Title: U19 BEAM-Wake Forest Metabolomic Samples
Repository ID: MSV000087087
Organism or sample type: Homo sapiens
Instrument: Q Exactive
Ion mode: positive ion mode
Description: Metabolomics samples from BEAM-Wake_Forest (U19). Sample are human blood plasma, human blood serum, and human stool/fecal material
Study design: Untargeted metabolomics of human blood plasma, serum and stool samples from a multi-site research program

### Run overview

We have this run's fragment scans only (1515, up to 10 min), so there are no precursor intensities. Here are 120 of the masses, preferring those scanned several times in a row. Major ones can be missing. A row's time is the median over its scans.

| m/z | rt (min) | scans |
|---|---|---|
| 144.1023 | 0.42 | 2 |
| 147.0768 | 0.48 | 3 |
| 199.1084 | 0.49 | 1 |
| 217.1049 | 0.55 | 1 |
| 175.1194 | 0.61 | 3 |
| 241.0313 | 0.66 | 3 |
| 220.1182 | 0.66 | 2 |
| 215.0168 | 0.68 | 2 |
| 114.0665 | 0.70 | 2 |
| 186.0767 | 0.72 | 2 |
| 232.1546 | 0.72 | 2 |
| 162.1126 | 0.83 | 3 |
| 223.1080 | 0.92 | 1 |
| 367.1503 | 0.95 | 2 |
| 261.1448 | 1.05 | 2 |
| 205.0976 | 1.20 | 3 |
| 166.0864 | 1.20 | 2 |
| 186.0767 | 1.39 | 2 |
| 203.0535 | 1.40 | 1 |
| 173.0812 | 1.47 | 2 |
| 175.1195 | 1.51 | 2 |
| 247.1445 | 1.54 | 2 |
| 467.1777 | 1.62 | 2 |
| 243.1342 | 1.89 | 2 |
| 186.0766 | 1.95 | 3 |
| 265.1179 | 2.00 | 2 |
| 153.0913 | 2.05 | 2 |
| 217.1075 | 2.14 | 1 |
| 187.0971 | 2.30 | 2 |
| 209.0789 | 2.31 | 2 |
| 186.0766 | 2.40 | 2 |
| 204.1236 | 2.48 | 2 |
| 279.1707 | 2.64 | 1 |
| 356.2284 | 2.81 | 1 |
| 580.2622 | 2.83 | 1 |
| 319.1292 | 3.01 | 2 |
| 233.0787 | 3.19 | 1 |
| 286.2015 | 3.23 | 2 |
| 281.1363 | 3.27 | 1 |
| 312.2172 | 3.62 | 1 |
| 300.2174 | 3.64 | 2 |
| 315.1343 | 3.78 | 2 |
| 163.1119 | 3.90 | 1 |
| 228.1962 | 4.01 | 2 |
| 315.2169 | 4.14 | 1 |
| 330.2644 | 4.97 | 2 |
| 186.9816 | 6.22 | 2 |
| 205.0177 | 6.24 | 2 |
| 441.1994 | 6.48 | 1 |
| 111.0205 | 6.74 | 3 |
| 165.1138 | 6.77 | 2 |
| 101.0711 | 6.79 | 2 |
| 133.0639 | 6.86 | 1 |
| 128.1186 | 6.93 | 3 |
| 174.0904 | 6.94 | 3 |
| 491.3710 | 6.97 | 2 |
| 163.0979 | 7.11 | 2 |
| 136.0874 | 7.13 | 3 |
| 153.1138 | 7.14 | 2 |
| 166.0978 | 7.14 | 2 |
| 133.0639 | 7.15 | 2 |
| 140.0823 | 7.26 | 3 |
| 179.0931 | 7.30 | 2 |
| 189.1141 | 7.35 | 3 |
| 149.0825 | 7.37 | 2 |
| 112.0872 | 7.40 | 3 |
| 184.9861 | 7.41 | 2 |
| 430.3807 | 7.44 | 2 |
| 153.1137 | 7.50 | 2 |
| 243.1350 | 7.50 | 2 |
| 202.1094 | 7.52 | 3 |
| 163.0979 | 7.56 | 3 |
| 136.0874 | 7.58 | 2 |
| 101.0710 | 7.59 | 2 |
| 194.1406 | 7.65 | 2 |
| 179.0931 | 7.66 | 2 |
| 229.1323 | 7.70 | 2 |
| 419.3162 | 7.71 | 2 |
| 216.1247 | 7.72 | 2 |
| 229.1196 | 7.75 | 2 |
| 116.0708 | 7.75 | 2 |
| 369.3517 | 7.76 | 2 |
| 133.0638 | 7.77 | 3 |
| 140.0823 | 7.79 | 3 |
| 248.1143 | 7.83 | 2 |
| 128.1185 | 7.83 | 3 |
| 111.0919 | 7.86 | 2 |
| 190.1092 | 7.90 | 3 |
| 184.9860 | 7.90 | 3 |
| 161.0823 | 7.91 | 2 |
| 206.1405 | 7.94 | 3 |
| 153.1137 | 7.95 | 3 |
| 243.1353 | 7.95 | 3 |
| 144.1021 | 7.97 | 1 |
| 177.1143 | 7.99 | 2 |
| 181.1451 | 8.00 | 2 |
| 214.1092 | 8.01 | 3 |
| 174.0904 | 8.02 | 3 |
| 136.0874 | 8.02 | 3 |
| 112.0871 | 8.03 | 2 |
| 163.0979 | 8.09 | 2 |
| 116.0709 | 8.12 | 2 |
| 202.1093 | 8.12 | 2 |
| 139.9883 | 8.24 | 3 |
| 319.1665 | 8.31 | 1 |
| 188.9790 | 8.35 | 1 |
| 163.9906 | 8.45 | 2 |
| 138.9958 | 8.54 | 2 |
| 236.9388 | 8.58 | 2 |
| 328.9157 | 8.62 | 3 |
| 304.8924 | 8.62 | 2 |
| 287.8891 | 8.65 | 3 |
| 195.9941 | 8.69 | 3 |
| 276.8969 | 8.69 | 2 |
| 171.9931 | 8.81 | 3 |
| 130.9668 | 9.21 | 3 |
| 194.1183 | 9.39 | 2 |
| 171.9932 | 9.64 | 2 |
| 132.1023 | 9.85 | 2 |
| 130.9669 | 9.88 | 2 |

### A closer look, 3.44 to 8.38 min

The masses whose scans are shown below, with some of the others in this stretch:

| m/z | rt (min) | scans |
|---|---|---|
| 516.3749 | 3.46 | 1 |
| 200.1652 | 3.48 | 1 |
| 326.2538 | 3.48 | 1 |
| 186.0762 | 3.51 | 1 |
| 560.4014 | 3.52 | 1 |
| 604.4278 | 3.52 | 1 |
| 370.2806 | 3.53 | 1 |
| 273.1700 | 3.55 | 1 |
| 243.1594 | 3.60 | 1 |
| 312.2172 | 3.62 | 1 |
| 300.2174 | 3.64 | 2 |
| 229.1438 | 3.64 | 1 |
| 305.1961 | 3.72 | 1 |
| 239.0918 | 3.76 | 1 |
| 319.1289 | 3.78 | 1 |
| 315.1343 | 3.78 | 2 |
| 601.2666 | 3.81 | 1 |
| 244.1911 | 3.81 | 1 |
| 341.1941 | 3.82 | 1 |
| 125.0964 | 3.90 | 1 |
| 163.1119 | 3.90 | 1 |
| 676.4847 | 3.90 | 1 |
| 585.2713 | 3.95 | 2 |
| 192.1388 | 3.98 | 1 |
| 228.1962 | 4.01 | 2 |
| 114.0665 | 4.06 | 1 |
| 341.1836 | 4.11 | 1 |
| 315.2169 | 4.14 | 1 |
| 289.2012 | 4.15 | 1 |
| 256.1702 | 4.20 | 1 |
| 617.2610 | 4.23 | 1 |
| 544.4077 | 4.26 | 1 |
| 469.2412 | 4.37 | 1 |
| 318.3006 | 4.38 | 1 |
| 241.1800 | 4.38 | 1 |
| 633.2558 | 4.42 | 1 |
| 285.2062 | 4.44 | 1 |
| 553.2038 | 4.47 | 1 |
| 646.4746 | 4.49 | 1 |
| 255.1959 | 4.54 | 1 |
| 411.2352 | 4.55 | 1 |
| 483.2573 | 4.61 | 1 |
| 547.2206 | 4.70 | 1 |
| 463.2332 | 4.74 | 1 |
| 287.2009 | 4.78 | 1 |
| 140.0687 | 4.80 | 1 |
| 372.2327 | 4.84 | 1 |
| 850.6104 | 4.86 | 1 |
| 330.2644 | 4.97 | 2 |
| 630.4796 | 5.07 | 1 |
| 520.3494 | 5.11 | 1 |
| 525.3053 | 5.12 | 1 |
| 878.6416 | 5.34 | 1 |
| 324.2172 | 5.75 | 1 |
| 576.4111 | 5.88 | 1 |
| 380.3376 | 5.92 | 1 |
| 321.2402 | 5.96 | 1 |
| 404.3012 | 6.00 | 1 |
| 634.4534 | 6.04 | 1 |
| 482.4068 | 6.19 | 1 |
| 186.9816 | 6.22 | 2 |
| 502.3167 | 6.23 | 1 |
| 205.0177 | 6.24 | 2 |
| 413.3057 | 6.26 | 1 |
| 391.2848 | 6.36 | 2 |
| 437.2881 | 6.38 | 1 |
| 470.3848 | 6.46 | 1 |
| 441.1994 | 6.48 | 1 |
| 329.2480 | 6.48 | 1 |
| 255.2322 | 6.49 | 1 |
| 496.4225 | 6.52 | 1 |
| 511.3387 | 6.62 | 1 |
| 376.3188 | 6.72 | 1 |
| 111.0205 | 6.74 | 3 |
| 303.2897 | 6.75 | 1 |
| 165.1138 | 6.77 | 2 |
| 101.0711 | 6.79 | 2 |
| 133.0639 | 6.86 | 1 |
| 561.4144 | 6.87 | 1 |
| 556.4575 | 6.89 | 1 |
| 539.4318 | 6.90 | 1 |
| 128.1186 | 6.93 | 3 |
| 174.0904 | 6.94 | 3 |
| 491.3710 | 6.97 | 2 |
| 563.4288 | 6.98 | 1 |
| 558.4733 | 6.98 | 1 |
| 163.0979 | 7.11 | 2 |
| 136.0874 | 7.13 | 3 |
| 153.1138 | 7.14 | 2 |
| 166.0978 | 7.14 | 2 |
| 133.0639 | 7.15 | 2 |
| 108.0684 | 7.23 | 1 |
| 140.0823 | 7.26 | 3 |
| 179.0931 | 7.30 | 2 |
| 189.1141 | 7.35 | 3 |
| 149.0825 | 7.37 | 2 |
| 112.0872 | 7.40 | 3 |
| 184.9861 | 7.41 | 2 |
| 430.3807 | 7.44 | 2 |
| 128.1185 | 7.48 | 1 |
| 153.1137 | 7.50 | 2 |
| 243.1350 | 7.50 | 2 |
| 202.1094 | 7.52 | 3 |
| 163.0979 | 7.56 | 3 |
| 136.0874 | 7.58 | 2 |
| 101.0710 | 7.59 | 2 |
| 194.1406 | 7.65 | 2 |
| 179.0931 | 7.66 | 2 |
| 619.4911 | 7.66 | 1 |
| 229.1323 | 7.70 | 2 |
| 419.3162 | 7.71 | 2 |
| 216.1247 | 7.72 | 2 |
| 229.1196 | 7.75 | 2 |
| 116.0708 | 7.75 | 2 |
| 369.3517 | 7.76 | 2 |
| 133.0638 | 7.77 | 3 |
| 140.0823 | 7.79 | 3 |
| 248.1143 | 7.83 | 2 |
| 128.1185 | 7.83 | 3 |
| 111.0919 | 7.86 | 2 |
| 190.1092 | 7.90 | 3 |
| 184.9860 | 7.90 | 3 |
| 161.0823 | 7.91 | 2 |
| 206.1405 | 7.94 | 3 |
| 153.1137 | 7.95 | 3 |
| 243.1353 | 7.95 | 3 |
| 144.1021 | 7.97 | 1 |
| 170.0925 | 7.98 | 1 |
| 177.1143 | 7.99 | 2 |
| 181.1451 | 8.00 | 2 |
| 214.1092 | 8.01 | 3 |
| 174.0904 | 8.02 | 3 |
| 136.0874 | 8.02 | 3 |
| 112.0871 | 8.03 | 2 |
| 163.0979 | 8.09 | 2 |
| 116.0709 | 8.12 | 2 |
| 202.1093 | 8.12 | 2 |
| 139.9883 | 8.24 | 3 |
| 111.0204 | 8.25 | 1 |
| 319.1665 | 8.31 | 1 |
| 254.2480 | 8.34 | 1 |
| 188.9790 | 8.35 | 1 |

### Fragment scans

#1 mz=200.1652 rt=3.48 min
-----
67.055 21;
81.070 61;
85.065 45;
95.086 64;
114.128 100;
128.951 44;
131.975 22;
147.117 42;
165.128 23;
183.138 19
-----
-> Composition C11H22NO2+; not identified further. Confidence 0.96.
Assigned peaks:
67.055 C5H7+
81.070 C6H9+
85.065 C5H9O+
95.086 C7H11+
147.117 C11H15+
165.128 C11H17O+
183.138 C11H19O2+

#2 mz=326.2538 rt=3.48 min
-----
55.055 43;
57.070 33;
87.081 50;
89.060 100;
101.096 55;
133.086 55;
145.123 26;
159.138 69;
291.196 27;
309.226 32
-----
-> C15H36NO6+; most likely C15H32O6 as [M+NH4]+. No structure assigned. Confidence 0.98. Class: Organooxygen compounds.
Assigned peaks:
55.055 C4H7+
57.070 C4H9+
87.081 C5H11O+
89.060 C4H9O2+
101.096 C6H13O+
133.086 C6H13O3+
145.123 C8H17O2+
159.138 C9H19O2+
Chance of each structure for C15H32O6 [M+NH4]+:
CCCCOCCOCCCOCCOCCOCCO (in silico) (12%)
other (88%)

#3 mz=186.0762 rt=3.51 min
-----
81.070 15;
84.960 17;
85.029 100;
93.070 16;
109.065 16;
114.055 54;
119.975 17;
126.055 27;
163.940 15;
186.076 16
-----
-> Composition C8H12NO4+; not identified further. This ion alone may not settle the call. Confidence 0.91.
Assigned peaks:
81.070 C6H9+
85.029 C4H5O2+
93.070 C7H9+
109.065 C7H9O+
114.055 C5H8NO2+
126.055 C6H8NO2+
186.076 C8H12NO4+ (precursor)

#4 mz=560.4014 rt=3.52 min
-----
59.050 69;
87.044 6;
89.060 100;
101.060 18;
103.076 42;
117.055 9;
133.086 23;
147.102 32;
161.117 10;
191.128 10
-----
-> C26H58NO11+; most likely C26H54O11 as [M+NH4]+. No structure assigned. Confidence 0.95. Class: Organooxygen compounds.
Assigned peaks:
59.050 C3H7O+
87.044 C4H7O2+
89.060 C4H9O2+
101.060 C5H9O2+
103.076 C5H11O2+
117.055 C5H9O3+
133.086 C6H13O3+
147.102 C7H15O3+
161.117 C8H17O3+
191.128 C9H19O4+

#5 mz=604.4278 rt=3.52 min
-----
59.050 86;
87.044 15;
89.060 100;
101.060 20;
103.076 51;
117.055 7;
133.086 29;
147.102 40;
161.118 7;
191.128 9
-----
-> C28H62NO12+; most likely C28H58O12 as [M+NH4]+. No structure assigned. Confidence 0.94. Class: Organooxygen compounds.
Assigned peaks:
59.050 C3H7O+
87.044 C4H7O2+
89.060 C4H9O2+
101.060 C5H9O2+
103.076 C5H11O2+
117.055 C5H9O3+
133.086 C6H13O3+
147.102 C7H15O3+
161.118 C8H17O3+
191.128 C9H19O4+

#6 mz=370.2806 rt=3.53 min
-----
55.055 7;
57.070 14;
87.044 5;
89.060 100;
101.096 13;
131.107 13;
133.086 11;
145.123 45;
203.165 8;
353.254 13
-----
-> C17H40NO7+; most likely C17H36O7 as [M+NH4]+. No structure assigned. Confidence 0.99. Class: Organooxygen compounds.
Assigned peaks:
55.055 C4H7+
57.070 C4H9+
87.044 C4H7O2+
89.060 C4H9O2+
101.096 C6H13O+
131.107 C7H15O2+
133.086 C6H13O3+
145.123 C8H17O2+
203.165 C11H23O3+
353.254 C17H37O7+
Chance of each structure for C17H36O7 [M+NH4]+:
CCCCOCCOCCOCCCOCCOCCOCCO (in silico) (12%)
CCCCOCCOCCOCCOCCCOCCOCCO (in silico) (5%)
CCCCCOCCOCCOCCOCCOCCOCCO (3%)
other (80%)

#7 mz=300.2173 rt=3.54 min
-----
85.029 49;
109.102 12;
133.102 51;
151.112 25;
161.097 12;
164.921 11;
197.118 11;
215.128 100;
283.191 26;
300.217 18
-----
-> Composition C16H30NO4+; not identified further. Confidence 0.99.
Assigned peaks:
85.029 C4H5O2+
109.102 C8H13+
133.102 C10H13+
151.112 C10H15O+
161.097 C11H13O+
197.118 C11H17O3+
215.128 C11H19O4+
283.191 C16H27O4+
300.217 C16H30NO4+ (precursor)

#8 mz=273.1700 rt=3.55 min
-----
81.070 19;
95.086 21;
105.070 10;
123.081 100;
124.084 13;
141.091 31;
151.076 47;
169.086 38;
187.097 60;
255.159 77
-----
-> Composition C14H25O5+; not identified further. Confidence 0.99.
Assigned peaks:
81.070 C6H9+
95.086 C7H11+
105.070 C8H9+
123.081 C8H11O+
141.091 C8H13O2+
169.086 C9H13O3+
187.097 C9H15O4+
255.159 C14H23O4+

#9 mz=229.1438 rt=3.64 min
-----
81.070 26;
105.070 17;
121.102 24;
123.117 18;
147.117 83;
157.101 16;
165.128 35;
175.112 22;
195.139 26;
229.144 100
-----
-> [M+H]+ of C12H20O4. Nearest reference: FA 12:2;O2; the fit is partial.
Assigned peaks:
81.070 C6H9+
105.070 C8H9+
121.102 C9H13+
123.117 C9H15+
147.117 C11H15+
157.101 C12H13+
165.128 C11H17O+
175.112 C12H15O+
229.144 C12H21O4+ (precursor)

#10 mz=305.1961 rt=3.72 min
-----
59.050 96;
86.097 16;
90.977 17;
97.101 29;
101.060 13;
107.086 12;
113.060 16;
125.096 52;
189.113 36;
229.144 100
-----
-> By mass alone: 125.096 C8H13O+, 113.060 C6H9O2+, 101.060 C5H9O2+, 97.101 C7H13+, 86.097 C5H12N+, 59.050 C3H7O+.

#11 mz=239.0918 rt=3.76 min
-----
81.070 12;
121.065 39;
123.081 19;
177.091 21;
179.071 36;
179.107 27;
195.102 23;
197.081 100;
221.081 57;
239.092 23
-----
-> C12H15O5+; most likely C12H14O5 as [M+H]+. No structure assigned. Confidence 0.89.
Assigned peaks:
81.070 C6H9+
121.065 C8H9O+
123.081 C8H11O+
177.091 C11H13O2+
179.071 C10H11O3+
195.102 C11H15O3+
197.081 C10H13O4+
221.081 C12H13O4+
239.092 C12H15O5+ (precursor)

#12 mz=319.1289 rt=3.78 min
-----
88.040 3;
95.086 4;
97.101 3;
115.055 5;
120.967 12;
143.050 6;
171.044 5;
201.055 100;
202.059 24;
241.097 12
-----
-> C16H19N2O5+; most likely C16H18N2O5 as [M+H]+. No structure assigned. This scan alone may not settle the call. Confidence 0.79.
Assigned peaks:
115.055 C9H7+
143.050 C10H7O+
171.044 C11H7O2+
201.055 C12H9O3+
241.097 C14H13N2O2+

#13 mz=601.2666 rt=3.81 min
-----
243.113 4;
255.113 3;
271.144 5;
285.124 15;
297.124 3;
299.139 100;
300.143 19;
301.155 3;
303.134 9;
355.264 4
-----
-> C33H37N4O7+; most likely C33H36N4O7 as [M+H]+. No structure assigned. Confidence 0.93. Class: Tetrapyrroles and derivatives.
Assigned peaks:
271.144 C16H19N2O2+
285.124 C16H17N2O3+
299.139 C17H19N2O3+
303.134 C16H19N2O4+

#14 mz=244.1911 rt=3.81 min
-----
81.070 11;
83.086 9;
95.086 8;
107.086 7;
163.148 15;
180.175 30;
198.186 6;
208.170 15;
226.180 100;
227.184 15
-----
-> C13H26NO3+; most likely C13H25NO3 as [M+H]+. No structure assigned. Confidence 0.98. Class: Fatty Acyls.
Assigned peaks:
81.070 C6H9+
83.086 C6H11+
95.086 C7H11+
107.086 C8H11+
163.148 C12H19+
180.175 C12H22N+
198.186 C12H24NO+
208.170 C13H22NO+
226.180 C13H24NO2+
Chance of each structure for C13H25NO3 [M+H]+:
13-amino-13-oxotridecanoic acid, NC(=O)CCCCCCCCCCCC(=O)O (in silico) (21%)
other (79%)

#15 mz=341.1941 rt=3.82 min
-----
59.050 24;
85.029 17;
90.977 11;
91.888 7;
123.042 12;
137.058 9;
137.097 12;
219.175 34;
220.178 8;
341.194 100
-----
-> C16H30NaO6+; most likely C16H30O6 as [M+Na]+. No structure assigned. Confidence 0.87.
Assigned peaks:
59.050 C3H7O+
85.029 C4H5O2+
123.042 C5H8NaO2+
137.058 C6H10NaO2+
137.097 C9H13O+
219.175 C15H23O+
341.194 C16H30NaO6+ (precursor)

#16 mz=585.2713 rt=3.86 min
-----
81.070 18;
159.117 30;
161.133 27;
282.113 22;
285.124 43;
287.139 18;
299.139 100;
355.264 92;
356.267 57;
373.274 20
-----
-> C33H37N4O6+; most likely C33H36N4O6 as [M+H]+. No structure assigned. Confidence 0.84. Class: Tetrapyrroles and derivatives.
Assigned peaks:
81.070 C6H9+
159.117 C12H15+
161.133 C12H17+
282.113 C17H16NO3+
285.124 C16H17N2O3+
287.139 C16H19N2O3+
299.139 C17H19N2O3+
Chance of each structure for C33H36N4O6 [M+H]+:
C=CC1=C(C)C(=O)NC1=Cc1[nH]c(Cc2[nH]c(C=C3NC(=O)C(C)=C3C=C)c(C)c2CCC(=O)O)c(CCC(=O)O)c1C (6%)
C=C=c1c(C)c(O)[nH]c1=Cc1[nH]c(Cc2[nH]c(C=c3[nH]c(O)c(C)c3=C=C)c(C)c2CCC(=O)O)c(CCC(=O)O)c1C (6%)
C=C=c1c(C)c(O)[nH]c1=Cc1[nH]c(Cc2[nH]c(C=c3[nH]c(O)c(C)c3=C=C)c(CCC(=O)O)c2C)c(C)c1CCC(=O)O (5%)
other (83%)

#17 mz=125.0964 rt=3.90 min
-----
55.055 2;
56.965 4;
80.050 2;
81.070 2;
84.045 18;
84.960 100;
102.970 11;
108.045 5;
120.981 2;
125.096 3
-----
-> Tentative composition C8H13O+. This scan alone may not settle the call. Some main peaks are unassigned, so the spectrum may be mixed.

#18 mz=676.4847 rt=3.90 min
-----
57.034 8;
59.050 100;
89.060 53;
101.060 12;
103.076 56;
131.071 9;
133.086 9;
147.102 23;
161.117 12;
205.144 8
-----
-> C32H70NO13+; most likely C32H66O13 as [M+NH4]+. No structure assigned. Confidence 0.74. Class: Organooxygen compounds.
Assigned peaks:
57.034 C3H5O+
59.050 C3H7O+
89.060 C4H9O2+
101.060 C5H9O2+
103.076 C5H11O2+
131.071 C6H11O3+
133.086 C6H13O3+
147.102 C7H15O3+
161.117 C8H17O3+
205.144 C10H21O4+
Chance of each structure for C32H66O13 [M+NH4]+:
CCCCCCCOCCOCCOCCOCCOCCOCCOCCOCCOCCOCCOCCOCCOC (49%)
other (51%)

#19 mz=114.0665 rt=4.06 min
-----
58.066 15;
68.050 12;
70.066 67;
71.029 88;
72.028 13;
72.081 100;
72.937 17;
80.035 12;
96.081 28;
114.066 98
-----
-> Tentative composition C4H8N3O+.

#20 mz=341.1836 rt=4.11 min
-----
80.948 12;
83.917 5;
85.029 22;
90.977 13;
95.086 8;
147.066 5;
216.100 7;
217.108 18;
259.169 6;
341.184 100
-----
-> Tentative composition C18H26N2NaO3+. This ion alone may not settle the call. Confidence 0.68.
Assigned peaks:
85.029 C4H5O2+
95.086 C7H11+
216.100 C11H15NNaO2+
217.108 C11H16NNaO2+•
259.169 C17H23O2+
341.184 C18H26N2NaO3+ (precursor)

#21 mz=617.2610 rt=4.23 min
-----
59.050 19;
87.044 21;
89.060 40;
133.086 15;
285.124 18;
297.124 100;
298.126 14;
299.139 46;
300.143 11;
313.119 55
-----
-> By mass alone: 133.086 C6H13O3+, 89.060 C4H9O2+, 87.044 C4H7O2+, 59.050 C3H7O+.

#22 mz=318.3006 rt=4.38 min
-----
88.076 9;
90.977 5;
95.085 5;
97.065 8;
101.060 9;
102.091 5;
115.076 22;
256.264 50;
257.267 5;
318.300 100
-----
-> C18H40NO3+; most likely C18H39NO3 as [M+H]+. No structure assigned. Confidence 0.82.
Assigned peaks:
88.076 C4H10NO+
95.085 C7H11+
97.065 C6H9O+
101.060 C5H9O2+
102.091 C5H12NO+
115.076 C6H11O2+
256.264 C16H34NO+
318.300 C18H40NO3+ (precursor)

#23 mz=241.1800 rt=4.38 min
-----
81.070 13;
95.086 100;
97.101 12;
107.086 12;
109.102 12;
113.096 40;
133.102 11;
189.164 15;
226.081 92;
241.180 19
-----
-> C14H25O3+; most likely C14H24O3 as [M+H]+. No structure assigned. Confidence 0.85.
Assigned peaks:
81.070 C6H9+
95.086 C7H11+
97.101 C7H13+
107.086 C8H11+
109.102 C8H13+
113.096 C7H13O+
241.180 C14H25O3+ (precursor)

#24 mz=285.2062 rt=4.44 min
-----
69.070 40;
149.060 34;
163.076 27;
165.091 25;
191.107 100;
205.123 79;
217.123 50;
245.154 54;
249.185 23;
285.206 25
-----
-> Tentative composition C16H29O4+. Confidence 0.53.
Assigned peaks:
69.070 C5H9+
149.060 C9H9O2+
205.123 C13H17O2+
249.185 C16H25O2+
285.206 C16H29O4+ (precursor)

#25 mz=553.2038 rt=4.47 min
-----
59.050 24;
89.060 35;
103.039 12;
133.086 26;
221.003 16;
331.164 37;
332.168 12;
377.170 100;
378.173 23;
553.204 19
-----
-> By mass alone: 133.086 C6H13O3+, 103.039 C4H7O3+, 89.060 C4H9O2+, 59.050 C3H7O+.

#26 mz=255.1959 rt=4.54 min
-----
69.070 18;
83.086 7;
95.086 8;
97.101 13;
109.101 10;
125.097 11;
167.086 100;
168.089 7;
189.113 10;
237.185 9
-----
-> Composition C15H27O3+; not identified further. Some main peaks are unassigned, so the spectrum may be mixed.

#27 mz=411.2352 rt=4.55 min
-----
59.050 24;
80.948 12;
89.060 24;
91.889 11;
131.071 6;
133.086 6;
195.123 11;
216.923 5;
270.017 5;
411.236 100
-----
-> Tentative composition C20H36NaO7+. This ion alone may not settle the call.

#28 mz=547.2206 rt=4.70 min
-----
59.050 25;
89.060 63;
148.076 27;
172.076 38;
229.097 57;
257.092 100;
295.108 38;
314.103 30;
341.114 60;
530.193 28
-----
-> Formula candidates: C29H31N4O7+, score 0.17. By mass alone: 89.060 C4H9O2+, 59.050 C3H7O+.

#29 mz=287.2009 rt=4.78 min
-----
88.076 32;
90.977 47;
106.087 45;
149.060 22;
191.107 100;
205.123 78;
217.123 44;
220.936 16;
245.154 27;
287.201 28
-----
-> Tentative composition C19H27O2+. This spectrum alone may not be enough to confirm it. Confidence 0.73.
Assigned peaks:
149.060 C9H9O2+
191.107 C12H15O2+
205.123 C13H17O2+
217.123 C14H17O2+
245.154 C16H21O2+
287.201 C19H27O2+ (precursor)

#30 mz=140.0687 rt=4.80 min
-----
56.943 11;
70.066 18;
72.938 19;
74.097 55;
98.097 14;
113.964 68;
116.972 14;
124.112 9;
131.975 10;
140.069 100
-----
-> By mass alone: 70.066 C4H8N+.

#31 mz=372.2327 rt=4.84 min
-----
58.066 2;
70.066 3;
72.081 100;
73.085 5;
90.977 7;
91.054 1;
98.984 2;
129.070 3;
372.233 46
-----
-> Likely tamoxifen, CCC(=C(c1ccccc1)c1ccc(OCCN(C)C)cc1)c1ccccc1 (C26H29NO, [M+H]+). Confidence 0.82. Class: Stilbenes.
Assigned peaks:
72.081 C4H10N+ (*CCN(C)C)
372.233 C26H30NO+ (precursor)
Chance of each structure for C26H29NO [M+H]+:
tamoxifen, CCC(=C(c1ccccc1)c1ccc(OCCN(C)C)cc1)c1ccccc1 (82%)
other (18%)

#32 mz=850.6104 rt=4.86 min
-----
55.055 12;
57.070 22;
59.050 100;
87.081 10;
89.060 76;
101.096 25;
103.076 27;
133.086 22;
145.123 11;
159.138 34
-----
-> Tentative composition C41H88NO16+. Confidence 0.69. Class: Organooxygen compounds.
Assigned peaks:
55.055 C4H7+
57.070 C4H9+
59.050 C3H7O+
87.081 C5H11O+
89.060 C4H9O2+
101.096 C6H13O+
103.076 C5H11O2+
133.086 C6H13O3+
145.123 C8H17O2+
159.138 C9H19O2+

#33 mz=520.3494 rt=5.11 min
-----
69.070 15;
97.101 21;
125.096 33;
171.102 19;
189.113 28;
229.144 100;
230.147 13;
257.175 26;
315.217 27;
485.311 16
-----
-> Tentative composition C26H50NO9+. Confidence 0.54.
Assigned peaks:
69.070 C5H9+
97.101 C7H13+
125.096 C8H13O+
171.102 C9H15O3+
189.113 C9H17O4+
229.144 C12H21O4+
257.175 C14H25O4+
315.217 C17H31O5+
485.311 C26H45O8+

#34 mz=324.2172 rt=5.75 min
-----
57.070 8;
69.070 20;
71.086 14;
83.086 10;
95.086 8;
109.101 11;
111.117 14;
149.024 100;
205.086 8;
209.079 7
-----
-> Composition C18H30NO4+; not identified further. Confidence 0.93.
Assigned peaks:
57.070 C4H9+
69.070 C5H9+
71.086 C5H11+
83.086 C6H11+
95.086 C7H11+
109.101 C8H13+
111.117 C8H15+
149.024 C8H5O3+

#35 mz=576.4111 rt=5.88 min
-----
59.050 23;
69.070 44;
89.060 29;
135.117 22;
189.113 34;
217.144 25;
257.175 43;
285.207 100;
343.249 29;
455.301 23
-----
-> C30H58NO9+; most likely C30H54O9 as [M+NH4]+. No structure assigned. Confidence 0.92.
Assigned peaks:
59.050 C3H7O+
69.070 C5H9+
89.060 C4H9O2+
135.117 C10H15+
189.113 C9H17O4+
217.144 C11H21O4+
257.175 C14H25O4+
285.207 C16H29O4+
343.249 C19H35O5+

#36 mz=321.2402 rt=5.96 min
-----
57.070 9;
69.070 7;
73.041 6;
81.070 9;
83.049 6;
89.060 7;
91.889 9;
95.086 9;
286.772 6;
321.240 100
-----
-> Composition C18H34NaO3+; not identified further. This ion alone may not settle the call. Confidence 0.98.
Assigned peaks:
57.070 C4H9+
69.070 C5H9+
81.070 C6H9+
83.049 C5H7O+
95.086 C7H11+
321.240 C18H34NaO3+ (precursor)

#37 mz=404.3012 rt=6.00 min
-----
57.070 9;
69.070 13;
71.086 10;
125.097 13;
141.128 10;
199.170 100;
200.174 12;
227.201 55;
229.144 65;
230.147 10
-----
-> C21H42NO6+; most likely C21H38O6 as [M+NH4]+. No structure assigned. Confidence 0.99. Class: Fatty Acyls.
Assigned peaks:
57.070 C4H9+
69.070 C5H9+
71.086 C5H11+
125.097 C8H13O+
141.128 C9H17O+
199.170 C12H23O2+
227.201 C14H27O2+
229.144 C12H21O4+
Chance of each structure for C21H38O6 [M+NH4]+:
CCCCCCCCC(=O)OCC(C)OC(=O)CCCCCCCC(=O)O (in silico) (7%)
CCCCCCCCC(=O)OCCCOC(=O)CCCCCCCC(=O)O (in silico) (5%)
CCCCCCCCC(=O)OC(C)COC(=O)CCCCCCCC(=O)O (in silico) (3%)
other (85%)

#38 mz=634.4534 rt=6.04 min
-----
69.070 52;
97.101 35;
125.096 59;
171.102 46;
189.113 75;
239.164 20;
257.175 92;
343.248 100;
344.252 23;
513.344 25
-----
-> C33H64NO10+; most likely C33H60O10 as [M+NH4]+. No structure assigned. Confidence 0.94.
Assigned peaks:
69.070 C5H9+
97.101 C7H13+
125.096 C8H13O+
171.102 C9H15O3+
189.113 C9H17O4+
239.164 C14H23O3+
257.175 C14H25O4+
343.248 C19H35O5+

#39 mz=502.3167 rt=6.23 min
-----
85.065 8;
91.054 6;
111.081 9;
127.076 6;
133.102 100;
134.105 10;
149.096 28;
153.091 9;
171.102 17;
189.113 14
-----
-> C29H40O6, [M+NH4]+: CCCc1ccc(C2OC(C(O)CO)C3OC(c4ccc(CCC)cc4)OC(CCC)C3O2)cc1 or an isomer (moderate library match). Compound class: Benzene and substituted derivatives.
Assigned peaks:
85.065 C5H9O+
91.054 C7H7+
133.102 C10H13+
149.096 C10H13O+
153.091 C9H13O2+
171.102 C9H15O3+
189.113 C9H17O4+

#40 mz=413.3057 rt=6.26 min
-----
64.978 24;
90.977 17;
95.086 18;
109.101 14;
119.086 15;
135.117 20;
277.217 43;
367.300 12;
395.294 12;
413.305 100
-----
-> C27H41O3+; most likely C27H40O3 as [M+H]+. No structure assigned. Confidence 0.90. Class: Steroids and steroid derivatives.
Assigned peaks:
95.086 C7H11+
109.101 C8H13+
119.086 C9H11+
135.117 C10H15+
277.217 C18H29O2+
367.300 C26H39O+
395.294 C27H39O2+
413.305 C27H41O3+ (precursor)
Chance of each structure for C27H40O3 [M+H]+:
CC(CCCC(C)C1CCC2C3C=CC4=CC(=O)CCC4(C)C3CCC12C)C(=O)O (in silico) (15%)
COC(=O)CCCCC(C)C1CCC2C3C=CC4=CC(=O)CCC4(C)C3CCC12C (4%)
other (81%)

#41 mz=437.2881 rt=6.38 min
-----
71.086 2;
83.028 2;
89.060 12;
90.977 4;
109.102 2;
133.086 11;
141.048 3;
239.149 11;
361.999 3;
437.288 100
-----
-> C23H42NaO6+; most likely C23H42O6 as [M+Na]+. No structure assigned. Confidence 0.93. Class: Fatty Acyls. This ion alone may not settle the call.
Assigned peaks:
71.086 C5H11+
109.102 C8H13+
239.149 C10H23O6+
437.288 C23H42NaO6+ (precursor)

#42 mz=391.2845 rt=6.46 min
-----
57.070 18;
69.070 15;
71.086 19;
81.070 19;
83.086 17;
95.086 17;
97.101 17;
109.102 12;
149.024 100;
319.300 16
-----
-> C24H39O4+; most likely C24H38O4 as [M+H]+. No structure assigned. Confidence 1.00.
Assigned peaks:
57.070 C4H9+
69.070 C5H9+
71.086 C5H11+
81.070 C6H9+
83.086 C6H11+
95.086 C7H11+
97.101 C7H13+
109.102 C8H13+
149.024 C8H5O3+
319.300 C22H39O+
Chance of each structure for C24H38O4 [M+H]+:
Dioctyl Phthalate, CCCCCCCCOC(=O)c1ccccc1C(=O)OCCCCCCCC (10%)
Diisooctyl phthalate, CC(C)CCCCCOC(=O)c1ccccc1C(=O)OCCCCCC(C)C (5%)
Bis(2-ethylhexyl) terephthalate, CCCCC(CC)COC(=O)c1ccc(C(=O)OCC(CC)CCCC)cc1 (4%)
CCCCCCC(C)OC(=O)c1ccccc1C(=O)OC(C)CCCCCC (4%)
other (77%)

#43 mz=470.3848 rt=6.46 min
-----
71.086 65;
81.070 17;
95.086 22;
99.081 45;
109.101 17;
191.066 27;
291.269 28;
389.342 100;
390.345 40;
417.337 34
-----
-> C27H52NO5+; most likely C27H48O5 as [M+NH4]+. No structure assigned. Confidence 0.91.
Assigned peaks:
71.086 C5H11+
81.070 C6H9+
95.086 C7H11+
99.081 C6H11O+
109.101 C8H13+
291.269 C20H35O+
389.342 C26H45O2+
417.337 C27H45O3+

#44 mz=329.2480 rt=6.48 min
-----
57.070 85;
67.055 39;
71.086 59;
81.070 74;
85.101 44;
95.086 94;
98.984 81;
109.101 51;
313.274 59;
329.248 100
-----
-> Composition C22H33O2+; not identified further. Confidence 1.00.
Assigned peaks:
57.070 C4H9+
67.055 C5H7+
71.086 C5H11+
81.070 C6H9+
85.101 C6H13+
95.086 C7H11+
109.101 C8H13+
329.248 C22H33O2+ (precursor)

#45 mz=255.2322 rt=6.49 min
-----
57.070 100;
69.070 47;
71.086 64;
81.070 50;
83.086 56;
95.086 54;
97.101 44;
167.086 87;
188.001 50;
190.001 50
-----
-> Composition C16H31O2+; not identified further. Confidence 1.00.
Assigned peaks:
57.070 C4H9+
69.070 C5H9+
71.086 C5H11+
81.070 C6H9+
83.086 C6H11+
95.086 C7H11+
97.101 C7H13+

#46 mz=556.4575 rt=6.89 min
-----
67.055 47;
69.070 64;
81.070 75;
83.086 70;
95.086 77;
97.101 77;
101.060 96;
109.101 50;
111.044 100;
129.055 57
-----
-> C32H62NO6+; most likely C32H58O6 as [M+NH4]+. No structure assigned. Confidence 0.75.
Assigned peaks:
67.055 C5H7+
69.070 C5H9+
81.070 C6H9+
83.086 C6H11+
95.086 C7H11+
97.101 C7H13+
101.060 C5H9O2+
109.101 C8H13+
111.044 C6H7O2+
129.055 C6H9O3+

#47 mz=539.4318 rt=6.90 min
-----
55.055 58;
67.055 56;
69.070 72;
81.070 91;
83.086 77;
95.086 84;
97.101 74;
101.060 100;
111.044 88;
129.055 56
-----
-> Elutes with scan 46, and the two masses fit one molecule, C32H58O6, as [M+NH4]+ there and [M+H]+ here. So this ion is probably C32H59O6+.
Assigned peaks:
55.055 C4H7+
67.055 C5H7+
69.070 C5H9+
81.070 C6H9+
83.086 C6H11+
95.086 C7H11+
97.101 C7H13+
101.060 C5H9O2+
111.044 C6H7O2+
129.055 C6H9O3+

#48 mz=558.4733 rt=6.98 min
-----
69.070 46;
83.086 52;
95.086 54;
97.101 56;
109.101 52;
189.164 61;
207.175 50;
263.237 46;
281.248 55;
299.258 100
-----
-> C32H64NO6+; most likely C32H60O6 as [M+NH4]+. No structure assigned. Confidence 0.93. Class: Fatty Acyls.
Assigned peaks:
69.070 C5H9+
83.086 C6H11+
95.086 C7H11+
97.101 C7H13+
109.101 C8H13+
189.164 C14H21+
207.175 C14H23O+
263.237 C18H31O+
281.248 C18H33O2+
299.258 C18H35O3+

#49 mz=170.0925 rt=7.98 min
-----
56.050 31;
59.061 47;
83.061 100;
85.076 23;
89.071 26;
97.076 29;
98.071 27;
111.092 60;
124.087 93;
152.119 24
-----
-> C7H12N3O2+; most likely C7H11N3O2 as [M+H]+. No structure assigned. Confidence 0.79.
Assigned peaks:
56.050 C3H6N+
59.061 C2H7N2+
83.061 C4H7N2+
85.076 C4H9N2+
89.071 C3H9N2O+
97.076 C5H9N2+
98.071 C4H8N3+
111.092 C6H11N2+
124.087 C6H10N3+
Chance of each structure:
1-Methyl-L-histidine, Cn1cnc(CC(N)C(=O)O)c1 as [M+H]+ (6%)
3-methylhistidine, C[n+]1c[nH]cc1CC(N)C(=O)O as [M+H]+ (6%)
2-(1H-imidazol-5-ylmethylamino)propanoic acid, CC(NCc1cnc[nH]1)C(=O)O as [M+H]+ (4%)
other (84%)

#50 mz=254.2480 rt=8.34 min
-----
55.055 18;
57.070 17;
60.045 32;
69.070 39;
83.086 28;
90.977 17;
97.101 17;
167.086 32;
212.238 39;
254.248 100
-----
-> Composition C16H32NO+; not identified further. Confidence 0.99.
Assigned peaks:
55.055 C4H7+
57.070 C4H9+
60.045 C2H6NO+
69.070 C5H9+
83.086 C6H11+
97.101 C7H13+
212.238 C14H30N+
254.248 C16H32NO+ (precursor)
Chance of each structure:
N-(3-hydroxytetradecan-2-yl)acetamide, CCCCCCCCCCCC(O)C(C)NC(C)=O as [M+H-H2O]+ (20%)
N-[(Z)-tetradec-9-enyl]acetamide, CCCCC=CCCCCCCCCNC(C)=O as [M+H]+ (6%)
other (74%)

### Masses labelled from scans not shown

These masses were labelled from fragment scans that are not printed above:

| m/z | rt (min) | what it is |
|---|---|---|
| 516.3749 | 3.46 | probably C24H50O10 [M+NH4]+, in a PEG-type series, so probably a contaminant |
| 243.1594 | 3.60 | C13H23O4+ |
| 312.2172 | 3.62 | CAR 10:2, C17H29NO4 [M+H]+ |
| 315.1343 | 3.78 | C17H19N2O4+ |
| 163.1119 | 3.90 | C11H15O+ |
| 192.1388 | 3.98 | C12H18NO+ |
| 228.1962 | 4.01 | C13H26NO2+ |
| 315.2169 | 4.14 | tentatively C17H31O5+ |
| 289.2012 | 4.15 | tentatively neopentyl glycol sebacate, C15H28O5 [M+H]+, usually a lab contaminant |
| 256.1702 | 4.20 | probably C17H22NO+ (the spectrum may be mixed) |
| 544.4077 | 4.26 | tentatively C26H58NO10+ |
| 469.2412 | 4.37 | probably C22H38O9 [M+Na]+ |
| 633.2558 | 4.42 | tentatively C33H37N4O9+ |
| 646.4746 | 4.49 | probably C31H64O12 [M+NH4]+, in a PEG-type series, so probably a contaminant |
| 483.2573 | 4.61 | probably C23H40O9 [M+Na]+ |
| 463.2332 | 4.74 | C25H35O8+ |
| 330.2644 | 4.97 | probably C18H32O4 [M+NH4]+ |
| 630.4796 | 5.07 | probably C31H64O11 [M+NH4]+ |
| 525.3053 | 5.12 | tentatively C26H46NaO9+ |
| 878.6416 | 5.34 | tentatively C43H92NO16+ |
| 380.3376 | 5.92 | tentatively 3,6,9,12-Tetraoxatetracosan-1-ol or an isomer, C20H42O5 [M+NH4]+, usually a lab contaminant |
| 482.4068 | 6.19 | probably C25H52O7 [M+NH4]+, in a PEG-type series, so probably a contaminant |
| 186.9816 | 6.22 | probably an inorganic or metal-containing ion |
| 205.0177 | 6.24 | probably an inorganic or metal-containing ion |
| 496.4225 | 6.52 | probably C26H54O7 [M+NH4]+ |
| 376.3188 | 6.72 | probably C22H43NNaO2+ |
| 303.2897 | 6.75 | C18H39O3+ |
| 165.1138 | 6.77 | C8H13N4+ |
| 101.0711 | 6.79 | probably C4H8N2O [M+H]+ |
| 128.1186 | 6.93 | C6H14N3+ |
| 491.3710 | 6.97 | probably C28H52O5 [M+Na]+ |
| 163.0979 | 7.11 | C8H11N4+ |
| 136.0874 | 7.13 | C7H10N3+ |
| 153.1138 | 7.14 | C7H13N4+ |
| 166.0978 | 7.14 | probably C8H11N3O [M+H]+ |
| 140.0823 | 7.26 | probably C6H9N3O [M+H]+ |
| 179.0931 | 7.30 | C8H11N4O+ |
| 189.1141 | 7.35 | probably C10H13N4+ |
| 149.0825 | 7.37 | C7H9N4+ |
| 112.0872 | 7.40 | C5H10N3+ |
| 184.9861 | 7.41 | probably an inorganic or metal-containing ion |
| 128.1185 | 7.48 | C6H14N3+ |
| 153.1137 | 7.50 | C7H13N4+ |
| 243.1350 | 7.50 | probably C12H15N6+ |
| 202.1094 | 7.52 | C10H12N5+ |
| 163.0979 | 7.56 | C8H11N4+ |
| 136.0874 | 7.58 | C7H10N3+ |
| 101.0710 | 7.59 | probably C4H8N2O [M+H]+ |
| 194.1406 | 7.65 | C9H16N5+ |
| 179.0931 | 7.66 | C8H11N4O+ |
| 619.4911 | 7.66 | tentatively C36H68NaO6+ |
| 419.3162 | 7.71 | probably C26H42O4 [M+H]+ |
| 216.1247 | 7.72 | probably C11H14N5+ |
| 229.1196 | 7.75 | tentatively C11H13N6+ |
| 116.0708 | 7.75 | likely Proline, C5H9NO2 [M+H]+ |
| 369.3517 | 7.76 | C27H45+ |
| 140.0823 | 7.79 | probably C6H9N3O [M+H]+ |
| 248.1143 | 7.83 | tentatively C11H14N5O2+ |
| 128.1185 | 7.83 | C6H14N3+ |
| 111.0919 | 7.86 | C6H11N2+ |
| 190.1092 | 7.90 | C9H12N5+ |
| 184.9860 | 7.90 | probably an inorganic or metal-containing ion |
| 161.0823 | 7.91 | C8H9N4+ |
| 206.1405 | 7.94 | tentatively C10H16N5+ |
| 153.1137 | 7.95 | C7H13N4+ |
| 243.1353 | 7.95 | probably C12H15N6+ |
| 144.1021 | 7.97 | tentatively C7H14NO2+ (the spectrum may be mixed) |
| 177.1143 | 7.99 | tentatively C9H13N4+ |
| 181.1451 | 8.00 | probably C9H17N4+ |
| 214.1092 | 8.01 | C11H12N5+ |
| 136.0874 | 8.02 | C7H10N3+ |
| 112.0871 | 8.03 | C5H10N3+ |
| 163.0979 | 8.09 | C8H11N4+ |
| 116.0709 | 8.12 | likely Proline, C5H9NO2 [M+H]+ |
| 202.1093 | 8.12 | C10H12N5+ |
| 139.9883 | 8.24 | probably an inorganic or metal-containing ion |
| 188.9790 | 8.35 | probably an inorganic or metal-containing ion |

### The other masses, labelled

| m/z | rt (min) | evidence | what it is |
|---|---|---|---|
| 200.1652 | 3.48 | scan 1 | C11H22NO2+ |
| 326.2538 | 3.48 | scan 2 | probably C15H32O6 [M+NH4]+ |
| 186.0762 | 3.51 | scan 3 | probably C8H12NO4+ |
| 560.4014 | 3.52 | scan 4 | probably C26H54O11 [M+NH4]+, in a PEG-type series, so probably a contaminant |
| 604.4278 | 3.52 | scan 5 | probably C28H58O12 [M+NH4]+, in a PEG-type series, so probably a contaminant |
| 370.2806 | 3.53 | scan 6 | probably C17H36O7 [M+NH4]+ |
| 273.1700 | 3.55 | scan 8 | C14H25O5+ |
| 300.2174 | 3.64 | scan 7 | C16H30NO4+ |
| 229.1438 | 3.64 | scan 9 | tentatively FA 12:2;O2 or an isomer, C12H20O4 [M+H]+ |
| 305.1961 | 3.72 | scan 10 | no label |
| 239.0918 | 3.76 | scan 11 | probably C12H14O5 [M+H]+ |
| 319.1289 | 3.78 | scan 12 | probably C16H18N2O5 [M+H]+ |
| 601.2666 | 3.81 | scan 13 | probably C33H36N4O7 [M+H]+ |
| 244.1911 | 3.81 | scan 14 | probably C13H25NO3 [M+H]+ |
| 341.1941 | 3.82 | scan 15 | probably C16H30O6 [M+Na]+ |
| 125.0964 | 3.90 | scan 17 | tentatively C8H13O+ (the spectrum may be mixed) |
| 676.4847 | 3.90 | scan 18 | probably C32H66O13 [M+NH4]+ |
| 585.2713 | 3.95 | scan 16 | probably C33H36N4O6 [M+H]+ |
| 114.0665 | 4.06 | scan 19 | tentatively C4H8N3O+ |
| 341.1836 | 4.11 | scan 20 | tentatively C18H26N2NaO3+ |
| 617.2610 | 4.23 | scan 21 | no label |
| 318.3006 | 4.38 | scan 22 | probably C18H39NO3 [M+H]+ |
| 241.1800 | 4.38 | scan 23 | probably C14H24O3 [M+H]+ |
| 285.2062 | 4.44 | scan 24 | tentatively C16H29O4+ |
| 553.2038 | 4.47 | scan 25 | no label |
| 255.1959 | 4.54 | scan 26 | probably C15H27O3+ (the spectrum may be mixed) |
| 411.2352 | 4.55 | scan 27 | tentatively C20H36NaO7+ |
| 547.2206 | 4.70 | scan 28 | no label |
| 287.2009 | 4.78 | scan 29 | tentatively C19H27O2+ |
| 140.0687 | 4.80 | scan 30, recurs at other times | no label (perhaps background, or a peak's tail) |
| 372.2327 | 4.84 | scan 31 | likely tamoxifen, C26H29NO [M+H]+ |
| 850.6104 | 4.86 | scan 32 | tentatively C41H88NO16+ |
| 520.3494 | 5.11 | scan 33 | tentatively C26H50NO9+ |
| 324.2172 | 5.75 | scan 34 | C18H30NO4+ |
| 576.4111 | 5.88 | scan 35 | probably C30H54O9 [M+NH4]+ |
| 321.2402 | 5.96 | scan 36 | probably C18H34NaO3+ |
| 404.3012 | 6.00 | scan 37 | probably C21H38O6 [M+NH4]+ |
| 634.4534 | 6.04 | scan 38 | probably C33H60O10 [M+NH4]+ |
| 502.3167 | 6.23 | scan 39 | tentatively CCCc1ccc(C2OC(C(O)CO)C3OC(c4ccc(CCC)cc4)OC(CCC)C3O2)cc1 or an isomer, C29H40O6 [M+NH4]+ |
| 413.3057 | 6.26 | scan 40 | probably C27H40O3 [M+H]+ |
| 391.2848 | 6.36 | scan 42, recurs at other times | probably C24H38O4 [M+H]+ (perhaps background, or a peak's tail) |
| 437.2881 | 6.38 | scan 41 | probably C23H42O6 [M+Na]+ |
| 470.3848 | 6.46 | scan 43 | probably C27H48O5 [M+NH4]+ |
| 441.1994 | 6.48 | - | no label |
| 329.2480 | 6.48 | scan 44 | C22H33O2+ |
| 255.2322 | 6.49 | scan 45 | C16H31O2+ |
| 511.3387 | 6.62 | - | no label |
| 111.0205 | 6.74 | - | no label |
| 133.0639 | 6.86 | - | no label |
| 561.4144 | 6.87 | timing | probably [M+Na]+ of the molecule that gives 556.4575 (C32H58O6) |
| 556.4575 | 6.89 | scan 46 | probably C32H58O6 [M+NH4]+ |
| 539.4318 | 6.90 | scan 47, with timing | probably [M+H]+ of the molecule that gives 556.4575 (C32H58O6) |
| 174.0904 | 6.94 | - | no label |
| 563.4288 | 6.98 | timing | probably [M+Na]+ of the molecule that gives 558.4733 (C32H60O6) |
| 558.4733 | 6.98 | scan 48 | probably C32H60O6 [M+NH4]+ |
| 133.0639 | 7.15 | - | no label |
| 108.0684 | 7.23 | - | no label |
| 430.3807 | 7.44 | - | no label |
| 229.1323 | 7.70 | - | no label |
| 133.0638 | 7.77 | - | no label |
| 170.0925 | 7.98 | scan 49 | probably C7H11N3O2 [M+H]+ |
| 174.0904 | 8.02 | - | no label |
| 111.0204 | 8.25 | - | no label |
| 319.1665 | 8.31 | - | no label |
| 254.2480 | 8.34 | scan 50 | C16H32NO+ |

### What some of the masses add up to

- At 6.89 min, 3 masses probably come from one molecule, C32H58O6: 556.4575 [M+NH4]+, 539.4318 [M+H]+ and 561.4144 [M+Na]+.
- At 6.98 min, 2 masses probably come from one molecule, C32H60O6: 558.4733 [M+NH4]+ and 563.4288 [M+Na]+.